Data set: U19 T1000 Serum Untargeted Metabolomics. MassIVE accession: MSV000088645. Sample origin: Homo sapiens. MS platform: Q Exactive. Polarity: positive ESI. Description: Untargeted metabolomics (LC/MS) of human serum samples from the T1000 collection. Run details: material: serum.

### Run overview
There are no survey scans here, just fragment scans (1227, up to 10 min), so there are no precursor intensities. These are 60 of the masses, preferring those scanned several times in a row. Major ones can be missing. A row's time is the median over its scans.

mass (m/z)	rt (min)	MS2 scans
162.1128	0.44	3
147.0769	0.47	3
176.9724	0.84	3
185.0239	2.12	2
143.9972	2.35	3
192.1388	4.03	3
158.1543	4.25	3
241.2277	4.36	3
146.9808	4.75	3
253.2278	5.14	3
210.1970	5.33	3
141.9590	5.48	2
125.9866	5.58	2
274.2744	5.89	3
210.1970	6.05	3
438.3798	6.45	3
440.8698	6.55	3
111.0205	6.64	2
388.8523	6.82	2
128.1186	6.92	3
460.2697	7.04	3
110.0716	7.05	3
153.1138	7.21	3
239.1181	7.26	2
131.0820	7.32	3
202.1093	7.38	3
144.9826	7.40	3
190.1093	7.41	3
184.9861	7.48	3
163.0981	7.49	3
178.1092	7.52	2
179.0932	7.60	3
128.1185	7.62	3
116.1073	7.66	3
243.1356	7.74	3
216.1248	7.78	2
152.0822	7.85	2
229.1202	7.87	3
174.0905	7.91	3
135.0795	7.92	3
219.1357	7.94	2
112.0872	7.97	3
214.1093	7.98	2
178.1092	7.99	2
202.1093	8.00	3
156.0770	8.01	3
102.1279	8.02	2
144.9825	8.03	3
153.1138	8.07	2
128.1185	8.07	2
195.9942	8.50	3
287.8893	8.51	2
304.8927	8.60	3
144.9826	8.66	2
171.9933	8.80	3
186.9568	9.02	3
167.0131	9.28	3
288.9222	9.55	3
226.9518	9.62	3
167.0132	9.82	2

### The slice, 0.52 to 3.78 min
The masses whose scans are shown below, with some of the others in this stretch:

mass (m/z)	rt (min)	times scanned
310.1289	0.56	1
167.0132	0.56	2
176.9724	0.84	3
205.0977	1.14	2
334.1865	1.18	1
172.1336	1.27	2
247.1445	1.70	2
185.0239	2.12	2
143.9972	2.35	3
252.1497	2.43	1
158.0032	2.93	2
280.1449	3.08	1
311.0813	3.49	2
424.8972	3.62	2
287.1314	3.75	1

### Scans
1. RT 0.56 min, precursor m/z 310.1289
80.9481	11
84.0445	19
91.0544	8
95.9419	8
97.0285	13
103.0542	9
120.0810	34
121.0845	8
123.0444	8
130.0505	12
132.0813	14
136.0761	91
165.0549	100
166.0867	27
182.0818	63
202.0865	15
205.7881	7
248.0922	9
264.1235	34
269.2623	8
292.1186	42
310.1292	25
Composition C15H20NO6+; not identified further.
Peaks:
  84.0445 C4H6NO+
  91.0544 C7H7+
  97.0285 C5H5O2+
  103.0542 C8H7+
  120.0810 C8H10N+ loss of C7H10O6
  123.0444 C7H7O2+ loss of C8H13NO4
  130.0505 C5H8NO3+ loss of C10H12O3
  132.0813 C9H10N+ loss of C6H10O6
  136.0761 C8H10NO+ loss of C7H10O5
  165.0549 C9H9O3+ loss of C6H11NO3
  166.0867 C9H12NO2+ loss of C6H8O4
  182.0818 C9H12NO3+ loss of C6H8O3
  202.0865 C12H12NO2+ loss of C3H8O4
  248.0922 C13H14NO4+ loss of C2H6O2
  264.1235 C14H18NO4+ loss of CH2O2
  292.1186 C15H18NO5+ loss of H2O
  310.1292 C15H20NO6+ precursor

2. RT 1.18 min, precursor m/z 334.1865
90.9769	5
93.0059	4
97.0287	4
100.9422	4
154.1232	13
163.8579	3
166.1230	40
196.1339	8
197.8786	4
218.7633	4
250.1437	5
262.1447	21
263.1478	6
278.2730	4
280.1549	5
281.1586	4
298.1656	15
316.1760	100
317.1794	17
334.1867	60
Likely formula C15H27NO7 ([M+H]+, ion C15H28NO7+).
Peaks:
  97.0287 C5H5O2+
  154.1232 C9H16NO+ loss of C6H12O6
  166.1230 C10H16NO+ loss of C5H12O6
  196.1339 C11H18NO2+ loss of C4H10O5
  250.1437 C14H20NO3+
  262.1447 C15H20NO3+
  280.1549 C15H22NO4+ loss of 3 H2O
  298.1656 C15H24NO5+ loss of 2 H2O
  316.1760 C15H26NO6+ loss of H2O
  334.1867 C15H28NO7+ precursor

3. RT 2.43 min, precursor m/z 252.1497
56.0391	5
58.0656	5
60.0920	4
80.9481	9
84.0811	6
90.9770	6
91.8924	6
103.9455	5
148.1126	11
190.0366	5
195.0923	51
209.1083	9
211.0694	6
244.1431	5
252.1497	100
Likely formula C16H17N3 ([M+H]+, ion C16H18N3+).
Peaks:
  58.0656 C3H8N+ loss of C13H10N2
  84.0811 C5H10N+ loss of C11H8N2
  148.1126 C10H14N+ loss of C6H4N2
  195.0923 C13H11N2+ loss of C3H7N
  209.1083 C14H13N2+ loss of C2H5N
  252.1497 C16H18N3+ precursor
Structure candidates for C16H17N3 [M+H]+, most likely first:
  39% N-demethylmirtazapine, c1ccc2c(c1)Cc1cccnc1N1CCNCC21
  9% Cc1cc2c3ccccc3nc-2c2n1C(C)NCC2
  5% 2-(4-methylpiperazin-1-yl)benzo[cd]indole, CN1CCN(C2=Nc3cccc4cccc2c34)CC1
  47% something else

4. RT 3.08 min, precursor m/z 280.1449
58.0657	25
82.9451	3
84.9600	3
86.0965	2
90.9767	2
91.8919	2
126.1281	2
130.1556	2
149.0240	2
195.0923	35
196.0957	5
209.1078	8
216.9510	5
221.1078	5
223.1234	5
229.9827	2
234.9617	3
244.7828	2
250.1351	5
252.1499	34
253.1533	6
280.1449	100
Likely formula C17H17N3O ([M+H]+, ion C17H18N3O+).
Peaks:
  58.0657 C3H8N+
  86.0965 C5H12N+ loss of C12H6N2O
  195.0923 C13H11N2+ loss of C4H7NO
  209.1078 C14H13N2+ loss of C3H5NO
  221.1078 C15H13N2+ loss of C2H5NO
  223.1234 C15H15N2+ loss of C2H3NO
  250.1351 C16H16N3+ loss of CH2O
  252.1499 C16H18N3+ loss of CO
  280.1449 C17H18N3O+ precursor
Structure candidates for C17H17N3O [M+H]+, most likely first:
  50% CN1CCN2c3ncccc3Cc3ccccc3C2C1=O
  50% something else

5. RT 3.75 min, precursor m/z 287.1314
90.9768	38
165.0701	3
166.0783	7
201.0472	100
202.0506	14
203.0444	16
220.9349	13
1-[(4-Chlorophenyl)phenylmethyl]piperazine, Clc1ccc(C(c2ccccc2)N2CCNCC2)cc1; C17H19ClN2, [M+H]+. No standard was run. Likely class: Benzene and substituted derivatives.
Peaks:
  201.0472 C13H10Cl+ loss of C4H10N2
Structure candidates for C17H19ClN2 [M+H]+, most likely first:
  97% 1-[(4-Chlorophenyl)phenylmethyl]piperazine, Clc1ccc(C(c2ccccc2)N2CCNCC2)cc1
  3% something else

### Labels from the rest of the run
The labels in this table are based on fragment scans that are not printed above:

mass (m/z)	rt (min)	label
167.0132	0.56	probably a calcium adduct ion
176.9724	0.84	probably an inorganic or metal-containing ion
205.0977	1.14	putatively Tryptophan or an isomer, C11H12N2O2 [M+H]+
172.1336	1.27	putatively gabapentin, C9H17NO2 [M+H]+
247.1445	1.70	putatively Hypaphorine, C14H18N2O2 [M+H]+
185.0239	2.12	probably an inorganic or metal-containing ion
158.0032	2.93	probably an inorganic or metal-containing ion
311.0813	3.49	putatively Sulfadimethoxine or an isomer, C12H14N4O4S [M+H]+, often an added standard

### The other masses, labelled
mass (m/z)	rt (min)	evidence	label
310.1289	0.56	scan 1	C15H20NO6+
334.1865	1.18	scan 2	probably C15H27NO7 [M+H]+
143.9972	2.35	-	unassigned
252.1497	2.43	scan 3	probably C16H17N3 [M+H]+
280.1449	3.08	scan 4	probably C17H17N3O [M+H]+
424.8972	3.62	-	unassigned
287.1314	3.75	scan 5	1-[(4-Chlorophenyl)phenylmethyl]piperazine, C17H19ClN2 [M+H]+